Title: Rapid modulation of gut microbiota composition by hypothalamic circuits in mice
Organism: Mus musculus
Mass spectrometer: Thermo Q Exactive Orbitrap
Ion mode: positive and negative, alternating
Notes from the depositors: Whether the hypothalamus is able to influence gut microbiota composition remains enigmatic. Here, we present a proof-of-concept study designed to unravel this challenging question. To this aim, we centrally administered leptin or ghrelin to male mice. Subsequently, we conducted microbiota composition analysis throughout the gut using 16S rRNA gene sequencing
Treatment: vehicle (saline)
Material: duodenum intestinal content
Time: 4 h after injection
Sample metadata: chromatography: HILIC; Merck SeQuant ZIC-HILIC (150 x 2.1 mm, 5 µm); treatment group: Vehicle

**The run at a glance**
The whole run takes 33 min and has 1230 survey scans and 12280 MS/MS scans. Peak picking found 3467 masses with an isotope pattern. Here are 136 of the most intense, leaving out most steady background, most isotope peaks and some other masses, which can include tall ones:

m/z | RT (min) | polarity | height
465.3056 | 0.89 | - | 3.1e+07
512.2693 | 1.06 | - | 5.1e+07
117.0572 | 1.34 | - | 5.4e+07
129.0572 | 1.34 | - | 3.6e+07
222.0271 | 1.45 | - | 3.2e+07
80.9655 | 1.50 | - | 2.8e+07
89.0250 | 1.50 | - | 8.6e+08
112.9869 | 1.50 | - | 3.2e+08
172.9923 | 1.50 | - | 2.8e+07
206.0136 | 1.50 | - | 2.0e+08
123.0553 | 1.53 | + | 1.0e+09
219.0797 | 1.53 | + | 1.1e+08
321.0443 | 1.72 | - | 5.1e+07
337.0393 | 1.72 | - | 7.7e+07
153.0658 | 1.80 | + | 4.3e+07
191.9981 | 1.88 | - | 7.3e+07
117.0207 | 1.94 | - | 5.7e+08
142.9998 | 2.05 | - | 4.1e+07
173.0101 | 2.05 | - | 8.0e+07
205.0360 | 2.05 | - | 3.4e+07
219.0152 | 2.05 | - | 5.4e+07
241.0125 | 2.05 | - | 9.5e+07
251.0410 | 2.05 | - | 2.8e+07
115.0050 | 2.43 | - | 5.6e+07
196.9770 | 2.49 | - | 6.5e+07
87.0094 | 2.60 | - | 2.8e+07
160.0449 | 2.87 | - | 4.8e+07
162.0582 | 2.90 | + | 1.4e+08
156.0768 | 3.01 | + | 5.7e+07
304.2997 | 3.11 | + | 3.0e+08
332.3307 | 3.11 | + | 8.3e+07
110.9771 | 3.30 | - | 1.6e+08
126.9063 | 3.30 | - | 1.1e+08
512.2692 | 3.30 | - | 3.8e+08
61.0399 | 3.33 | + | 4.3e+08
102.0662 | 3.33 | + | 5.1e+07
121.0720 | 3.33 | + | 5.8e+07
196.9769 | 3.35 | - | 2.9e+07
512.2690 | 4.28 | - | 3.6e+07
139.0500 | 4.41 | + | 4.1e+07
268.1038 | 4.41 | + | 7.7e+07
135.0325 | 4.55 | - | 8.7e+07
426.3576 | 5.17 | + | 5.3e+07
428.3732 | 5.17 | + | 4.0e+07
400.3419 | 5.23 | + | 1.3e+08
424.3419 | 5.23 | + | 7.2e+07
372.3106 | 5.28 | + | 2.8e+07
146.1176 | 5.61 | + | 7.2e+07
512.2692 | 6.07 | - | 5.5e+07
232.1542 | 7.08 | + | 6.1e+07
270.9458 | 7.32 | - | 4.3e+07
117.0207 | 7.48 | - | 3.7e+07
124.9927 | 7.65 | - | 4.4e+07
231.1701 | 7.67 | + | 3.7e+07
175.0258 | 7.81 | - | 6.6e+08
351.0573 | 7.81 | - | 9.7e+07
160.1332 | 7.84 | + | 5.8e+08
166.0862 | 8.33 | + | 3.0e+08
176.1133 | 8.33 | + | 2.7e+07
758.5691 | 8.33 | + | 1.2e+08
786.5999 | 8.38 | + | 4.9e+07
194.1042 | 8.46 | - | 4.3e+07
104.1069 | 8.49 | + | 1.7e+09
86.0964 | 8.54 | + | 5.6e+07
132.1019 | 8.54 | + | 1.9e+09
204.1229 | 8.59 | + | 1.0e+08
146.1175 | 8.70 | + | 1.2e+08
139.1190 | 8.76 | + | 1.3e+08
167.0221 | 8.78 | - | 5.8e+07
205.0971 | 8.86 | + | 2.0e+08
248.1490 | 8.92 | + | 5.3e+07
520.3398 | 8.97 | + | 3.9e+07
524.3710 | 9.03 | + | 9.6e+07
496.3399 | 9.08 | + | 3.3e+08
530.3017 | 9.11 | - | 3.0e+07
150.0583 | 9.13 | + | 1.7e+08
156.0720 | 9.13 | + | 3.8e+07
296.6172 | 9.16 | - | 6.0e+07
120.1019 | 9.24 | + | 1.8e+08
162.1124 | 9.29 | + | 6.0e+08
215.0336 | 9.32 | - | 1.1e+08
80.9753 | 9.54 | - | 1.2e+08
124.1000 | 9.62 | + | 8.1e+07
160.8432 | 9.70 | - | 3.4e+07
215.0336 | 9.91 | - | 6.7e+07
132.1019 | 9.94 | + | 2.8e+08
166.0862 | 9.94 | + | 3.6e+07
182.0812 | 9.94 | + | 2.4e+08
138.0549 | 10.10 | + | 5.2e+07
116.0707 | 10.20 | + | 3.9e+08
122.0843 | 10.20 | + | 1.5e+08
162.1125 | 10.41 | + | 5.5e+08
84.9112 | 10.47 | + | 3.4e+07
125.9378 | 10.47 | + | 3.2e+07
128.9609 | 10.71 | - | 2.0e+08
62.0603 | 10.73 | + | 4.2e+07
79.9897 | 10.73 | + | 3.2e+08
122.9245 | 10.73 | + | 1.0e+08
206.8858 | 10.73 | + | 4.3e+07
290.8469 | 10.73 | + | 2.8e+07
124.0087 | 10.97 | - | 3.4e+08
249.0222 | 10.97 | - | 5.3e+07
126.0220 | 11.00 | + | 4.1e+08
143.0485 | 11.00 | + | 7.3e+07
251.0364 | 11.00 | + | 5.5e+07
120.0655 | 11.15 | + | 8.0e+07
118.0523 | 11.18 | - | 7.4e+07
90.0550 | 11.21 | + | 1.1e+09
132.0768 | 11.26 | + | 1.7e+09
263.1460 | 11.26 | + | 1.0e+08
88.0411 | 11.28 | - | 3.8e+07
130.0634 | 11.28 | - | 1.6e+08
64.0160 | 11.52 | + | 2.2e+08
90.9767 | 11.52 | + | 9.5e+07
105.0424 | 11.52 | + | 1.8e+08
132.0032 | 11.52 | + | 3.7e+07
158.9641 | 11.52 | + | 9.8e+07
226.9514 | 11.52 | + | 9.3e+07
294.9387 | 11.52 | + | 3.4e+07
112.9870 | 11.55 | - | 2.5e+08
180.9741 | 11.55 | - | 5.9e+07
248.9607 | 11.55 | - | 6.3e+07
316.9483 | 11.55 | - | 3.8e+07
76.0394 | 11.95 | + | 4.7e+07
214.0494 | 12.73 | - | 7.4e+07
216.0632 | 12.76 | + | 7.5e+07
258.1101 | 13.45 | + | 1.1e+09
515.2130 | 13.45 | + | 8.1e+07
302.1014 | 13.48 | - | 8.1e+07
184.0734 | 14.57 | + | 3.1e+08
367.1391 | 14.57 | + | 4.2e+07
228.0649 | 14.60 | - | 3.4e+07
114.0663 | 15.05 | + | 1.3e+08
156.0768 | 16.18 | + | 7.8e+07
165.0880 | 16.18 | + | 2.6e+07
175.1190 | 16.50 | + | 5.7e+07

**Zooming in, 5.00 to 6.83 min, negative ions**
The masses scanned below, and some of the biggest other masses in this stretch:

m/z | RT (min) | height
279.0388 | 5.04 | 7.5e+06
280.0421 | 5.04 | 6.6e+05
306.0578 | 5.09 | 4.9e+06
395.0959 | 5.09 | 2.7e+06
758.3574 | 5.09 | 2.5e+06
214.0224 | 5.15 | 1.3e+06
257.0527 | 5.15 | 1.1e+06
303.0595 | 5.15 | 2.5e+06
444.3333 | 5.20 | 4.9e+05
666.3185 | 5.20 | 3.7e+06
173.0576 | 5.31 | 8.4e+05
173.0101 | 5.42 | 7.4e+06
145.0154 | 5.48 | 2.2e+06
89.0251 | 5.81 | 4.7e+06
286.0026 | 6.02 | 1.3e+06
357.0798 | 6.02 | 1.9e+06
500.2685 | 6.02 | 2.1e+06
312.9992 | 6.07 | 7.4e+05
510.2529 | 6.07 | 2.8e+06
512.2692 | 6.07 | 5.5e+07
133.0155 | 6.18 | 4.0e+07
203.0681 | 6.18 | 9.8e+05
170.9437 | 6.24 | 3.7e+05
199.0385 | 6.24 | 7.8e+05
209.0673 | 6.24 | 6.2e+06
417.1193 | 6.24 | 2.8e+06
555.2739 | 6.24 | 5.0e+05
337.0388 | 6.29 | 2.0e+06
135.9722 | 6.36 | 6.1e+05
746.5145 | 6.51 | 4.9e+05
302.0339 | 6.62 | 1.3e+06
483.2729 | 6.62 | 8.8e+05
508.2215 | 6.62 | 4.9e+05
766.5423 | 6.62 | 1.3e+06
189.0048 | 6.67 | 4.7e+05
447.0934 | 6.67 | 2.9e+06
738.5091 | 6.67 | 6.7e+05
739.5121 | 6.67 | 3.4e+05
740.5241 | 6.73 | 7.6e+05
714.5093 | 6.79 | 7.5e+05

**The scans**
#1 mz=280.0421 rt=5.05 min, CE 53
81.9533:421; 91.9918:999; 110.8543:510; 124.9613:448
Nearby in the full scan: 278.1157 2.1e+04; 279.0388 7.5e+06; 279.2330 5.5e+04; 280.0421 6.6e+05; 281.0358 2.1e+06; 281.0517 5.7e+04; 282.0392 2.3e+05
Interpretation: Likely inorganic or metal-containing ion.

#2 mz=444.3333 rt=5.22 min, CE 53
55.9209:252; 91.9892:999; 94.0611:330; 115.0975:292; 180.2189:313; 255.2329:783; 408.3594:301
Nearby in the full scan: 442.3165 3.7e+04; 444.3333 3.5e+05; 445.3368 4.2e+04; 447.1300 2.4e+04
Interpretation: Best ion formula, uncertain: C24H46NO6-. A better scan would help confirm this.

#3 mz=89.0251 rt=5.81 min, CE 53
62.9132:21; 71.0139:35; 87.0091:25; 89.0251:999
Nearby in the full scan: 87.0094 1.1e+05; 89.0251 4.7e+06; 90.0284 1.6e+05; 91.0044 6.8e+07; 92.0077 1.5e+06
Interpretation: Likely formula C3H6O3 ([M-H]-, ion C3H5O3-).

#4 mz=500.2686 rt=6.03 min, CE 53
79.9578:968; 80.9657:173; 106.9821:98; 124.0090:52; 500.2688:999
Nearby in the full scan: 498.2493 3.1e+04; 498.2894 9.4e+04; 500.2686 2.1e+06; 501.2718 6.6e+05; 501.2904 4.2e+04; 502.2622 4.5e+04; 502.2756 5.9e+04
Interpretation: Likely CC(CC(=O)NCCS(=O)(=O)O)C1CCC2C3C(O)CC4CC(O)CCC4(C)C3CC(O)C12C or a close isomer (C25H43NO7S, [M-H]-). Class: Steroids and steroid derivatives.
Candidates for C25H43NO7S [M-H]-, with the chance of each: 0.16 CC(CC(=O)NCCS(=O)(=O)O)C1CCC2C3C(O)CC4CC(O)CCC4(C)C3CC(O)C12C; 0.04 CC(CC(=O)NCCS(=O)(=O)O)C1CCC2C3C(O)C(O)C4CC(O)CCC4(C)C3CCC12C (in silico); 0.03 CC12CCC(O)CC1CC(O)C1C2CC(O)C2(C)C(CCCC(=O)NCCS(=O)(=O)O)CCC12; 0.77 not listed
Peak assignments: 500.2688 C25H42NO7S- (precursor); 80.9657 HO3S-

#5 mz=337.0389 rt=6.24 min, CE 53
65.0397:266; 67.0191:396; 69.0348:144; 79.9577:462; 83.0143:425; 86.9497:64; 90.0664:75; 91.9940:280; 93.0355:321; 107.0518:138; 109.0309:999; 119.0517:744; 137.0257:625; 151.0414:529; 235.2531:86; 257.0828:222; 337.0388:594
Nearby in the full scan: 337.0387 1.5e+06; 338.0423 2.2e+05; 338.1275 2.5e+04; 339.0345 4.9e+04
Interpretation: Best ion formula, uncertain: C15H13O7S-. The call may need more than this one scan.

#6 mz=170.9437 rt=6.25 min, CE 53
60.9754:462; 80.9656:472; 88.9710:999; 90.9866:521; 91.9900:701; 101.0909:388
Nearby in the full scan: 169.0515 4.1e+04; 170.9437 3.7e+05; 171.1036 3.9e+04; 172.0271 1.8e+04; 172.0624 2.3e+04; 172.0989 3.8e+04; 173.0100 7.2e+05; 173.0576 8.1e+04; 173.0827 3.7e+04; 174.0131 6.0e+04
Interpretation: Likely inorganic or metal-containing ion.

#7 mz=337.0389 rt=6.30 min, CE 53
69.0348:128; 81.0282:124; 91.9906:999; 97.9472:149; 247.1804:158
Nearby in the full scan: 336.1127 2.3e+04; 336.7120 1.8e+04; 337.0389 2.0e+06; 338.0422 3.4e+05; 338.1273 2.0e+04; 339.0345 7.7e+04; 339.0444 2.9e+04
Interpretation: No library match. Formula candidates: C15H13O7S-, score 0.35. Low-mass fragments fit 69.0348 C4H5O-.

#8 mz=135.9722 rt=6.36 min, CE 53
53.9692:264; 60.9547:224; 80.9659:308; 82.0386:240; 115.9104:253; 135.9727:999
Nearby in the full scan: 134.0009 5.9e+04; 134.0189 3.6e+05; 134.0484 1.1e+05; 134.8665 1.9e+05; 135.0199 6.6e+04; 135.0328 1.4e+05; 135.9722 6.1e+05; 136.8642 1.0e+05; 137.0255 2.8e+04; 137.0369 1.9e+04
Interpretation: Likely inorganic or metal-containing ion.

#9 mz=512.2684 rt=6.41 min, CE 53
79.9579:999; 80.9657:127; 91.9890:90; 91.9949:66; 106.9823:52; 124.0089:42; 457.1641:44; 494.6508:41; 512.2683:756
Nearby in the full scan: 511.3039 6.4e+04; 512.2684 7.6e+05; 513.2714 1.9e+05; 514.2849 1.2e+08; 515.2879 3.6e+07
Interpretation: Likely formula C26H43NO7S ([M-H]-, ion C26H42NO7S-). A better scan would help confirm this.
Candidates for C26H43NO7S [M-H]-, with the chance of each: 0.12 CC(C=CC(=O)NCCS(=O)(=O)O)C1CCC2C3C(O)C(O)C4CC(O)CCC4(C)C3CCC12C; 0.03 CC(CCC(=O)NCCS(=O)(=O)O)C1CCC2C3C(O)C=C4CC(O)CCC4(C)C3CC(O)C12C (in silico); 0.85 not listed
Peak assignments: 512.2683 C26H42NO7S- (precursor); 80.9657 HO3S-

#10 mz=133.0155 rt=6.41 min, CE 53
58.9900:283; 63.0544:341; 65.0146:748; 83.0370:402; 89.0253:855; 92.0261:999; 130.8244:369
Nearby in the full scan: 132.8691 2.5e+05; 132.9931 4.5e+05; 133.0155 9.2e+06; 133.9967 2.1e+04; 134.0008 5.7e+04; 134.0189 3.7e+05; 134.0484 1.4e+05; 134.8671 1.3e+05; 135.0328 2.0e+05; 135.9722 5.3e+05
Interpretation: Best ion formula, uncertain: C5HN4O-. A better scan would help confirm this. Much of the strong signal is not assigned to this ion.

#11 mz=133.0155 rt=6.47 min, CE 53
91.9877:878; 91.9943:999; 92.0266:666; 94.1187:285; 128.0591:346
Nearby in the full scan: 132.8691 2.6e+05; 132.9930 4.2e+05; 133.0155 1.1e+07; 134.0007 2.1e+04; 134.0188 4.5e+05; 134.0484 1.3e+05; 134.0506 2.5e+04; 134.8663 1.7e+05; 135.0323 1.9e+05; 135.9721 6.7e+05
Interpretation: Best ion formula, uncertain: C5HN4O-. A better scan would help confirm this. Much of the strong signal is not assigned to this ion.

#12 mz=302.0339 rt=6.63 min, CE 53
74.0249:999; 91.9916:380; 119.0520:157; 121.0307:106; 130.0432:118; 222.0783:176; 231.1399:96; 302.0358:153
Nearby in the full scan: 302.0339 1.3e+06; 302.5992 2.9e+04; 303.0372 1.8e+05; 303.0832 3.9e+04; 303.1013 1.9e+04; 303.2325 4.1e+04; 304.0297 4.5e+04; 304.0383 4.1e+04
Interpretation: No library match. Formula: undetermined. Neutral losses: SO3 to 222.0783. Low-mass fragments fit 74.0249 C2H4NO2-. Possible markers: 74.0249 (glycinate).

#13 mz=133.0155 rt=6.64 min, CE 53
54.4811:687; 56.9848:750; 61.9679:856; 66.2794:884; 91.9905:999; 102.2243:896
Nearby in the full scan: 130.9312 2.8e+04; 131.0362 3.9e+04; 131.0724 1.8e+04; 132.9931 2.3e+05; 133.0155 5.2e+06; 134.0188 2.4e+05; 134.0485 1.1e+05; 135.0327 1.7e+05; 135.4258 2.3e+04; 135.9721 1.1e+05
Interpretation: Best ion formula, uncertain: C5HN4O-. A better scan would help confirm this. Much of the strong signal is not assigned to this ion.

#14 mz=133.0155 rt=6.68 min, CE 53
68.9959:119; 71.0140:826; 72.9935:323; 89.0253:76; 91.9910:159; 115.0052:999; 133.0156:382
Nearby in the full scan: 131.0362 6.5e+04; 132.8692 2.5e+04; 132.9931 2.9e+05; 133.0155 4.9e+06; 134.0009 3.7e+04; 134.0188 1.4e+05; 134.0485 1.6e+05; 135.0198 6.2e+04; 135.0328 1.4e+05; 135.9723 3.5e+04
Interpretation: Best ion formula, uncertain: C5HN4O-. A better scan would help confirm this. Much of the strong signal is not assigned to this ion.

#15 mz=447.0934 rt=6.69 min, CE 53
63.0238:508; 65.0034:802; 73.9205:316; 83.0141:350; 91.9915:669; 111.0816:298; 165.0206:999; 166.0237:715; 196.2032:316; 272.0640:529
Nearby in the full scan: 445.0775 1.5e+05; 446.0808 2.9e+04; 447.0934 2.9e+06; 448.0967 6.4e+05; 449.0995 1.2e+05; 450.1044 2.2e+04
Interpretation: Ion formula C21H19O11-; adduct and structure open. A better scan would help confirm this.

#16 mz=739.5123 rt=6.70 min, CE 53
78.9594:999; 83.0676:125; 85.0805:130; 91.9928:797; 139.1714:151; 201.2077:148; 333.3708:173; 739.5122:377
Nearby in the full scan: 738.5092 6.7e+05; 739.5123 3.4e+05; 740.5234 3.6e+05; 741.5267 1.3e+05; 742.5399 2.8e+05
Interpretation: Best ion formula, uncertain: C41H73NO8P-. The selected precursor is its M+1 isotope peak.

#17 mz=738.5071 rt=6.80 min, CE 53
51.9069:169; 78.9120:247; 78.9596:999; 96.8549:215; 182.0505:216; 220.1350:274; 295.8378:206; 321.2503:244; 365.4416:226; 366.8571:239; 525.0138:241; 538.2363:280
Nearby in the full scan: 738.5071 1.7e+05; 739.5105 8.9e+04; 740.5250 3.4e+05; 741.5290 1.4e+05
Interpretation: Best ion formula, uncertain: C41H73NO8P-. A better scan would help confirm this. Much of the strong signal is not assigned to this ion.

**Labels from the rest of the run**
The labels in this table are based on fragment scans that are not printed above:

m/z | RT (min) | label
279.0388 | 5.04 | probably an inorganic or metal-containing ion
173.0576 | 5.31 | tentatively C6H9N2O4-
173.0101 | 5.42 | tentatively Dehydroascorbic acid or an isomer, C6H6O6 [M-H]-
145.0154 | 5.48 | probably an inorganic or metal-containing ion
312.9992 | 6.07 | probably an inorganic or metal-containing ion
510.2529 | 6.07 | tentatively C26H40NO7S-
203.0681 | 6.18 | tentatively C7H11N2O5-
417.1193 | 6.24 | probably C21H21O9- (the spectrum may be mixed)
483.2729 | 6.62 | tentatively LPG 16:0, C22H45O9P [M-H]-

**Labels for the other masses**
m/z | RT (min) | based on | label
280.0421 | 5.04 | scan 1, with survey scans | probably an isotope peak of 279.0388
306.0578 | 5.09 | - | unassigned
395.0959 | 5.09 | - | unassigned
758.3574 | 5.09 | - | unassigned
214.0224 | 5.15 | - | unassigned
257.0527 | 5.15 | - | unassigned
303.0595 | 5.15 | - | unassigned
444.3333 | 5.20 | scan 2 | tentatively C24H46NO6-
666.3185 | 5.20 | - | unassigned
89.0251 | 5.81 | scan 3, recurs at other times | probably C3H6O3 [M-H]- (perhaps background, or a peak's tail)
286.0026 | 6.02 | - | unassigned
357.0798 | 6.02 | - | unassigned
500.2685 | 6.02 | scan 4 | likely CC(CC(=O)NCCS(=O)(=O)O)C1CCC2C3C(O)CC4CC(O)CCC4(C)C3CC(O)C12C or an isomer, C25H43NO7S [M-H]-
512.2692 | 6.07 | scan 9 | probably C26H43NO7S [M-H]-
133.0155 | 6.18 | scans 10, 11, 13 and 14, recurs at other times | tentatively C5HN4O- (the spectrum may be mixed) (perhaps background, or a peak's tail)
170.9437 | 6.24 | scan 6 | probably an inorganic or metal-containing ion
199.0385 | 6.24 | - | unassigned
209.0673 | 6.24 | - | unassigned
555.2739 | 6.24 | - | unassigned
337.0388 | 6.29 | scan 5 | tentatively C15H13O7S-
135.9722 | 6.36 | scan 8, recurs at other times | probably an inorganic or metal-containing ion (perhaps background, or a peak's tail)
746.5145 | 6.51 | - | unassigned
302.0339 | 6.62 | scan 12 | unassigned
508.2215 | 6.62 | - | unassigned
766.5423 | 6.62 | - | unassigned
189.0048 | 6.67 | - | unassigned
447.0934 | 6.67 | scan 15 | probably C21H19O11-
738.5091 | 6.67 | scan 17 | tentatively C41H73NO8P- (the spectrum may be mixed)
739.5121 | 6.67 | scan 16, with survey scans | probably an isotope peak of 738.5091
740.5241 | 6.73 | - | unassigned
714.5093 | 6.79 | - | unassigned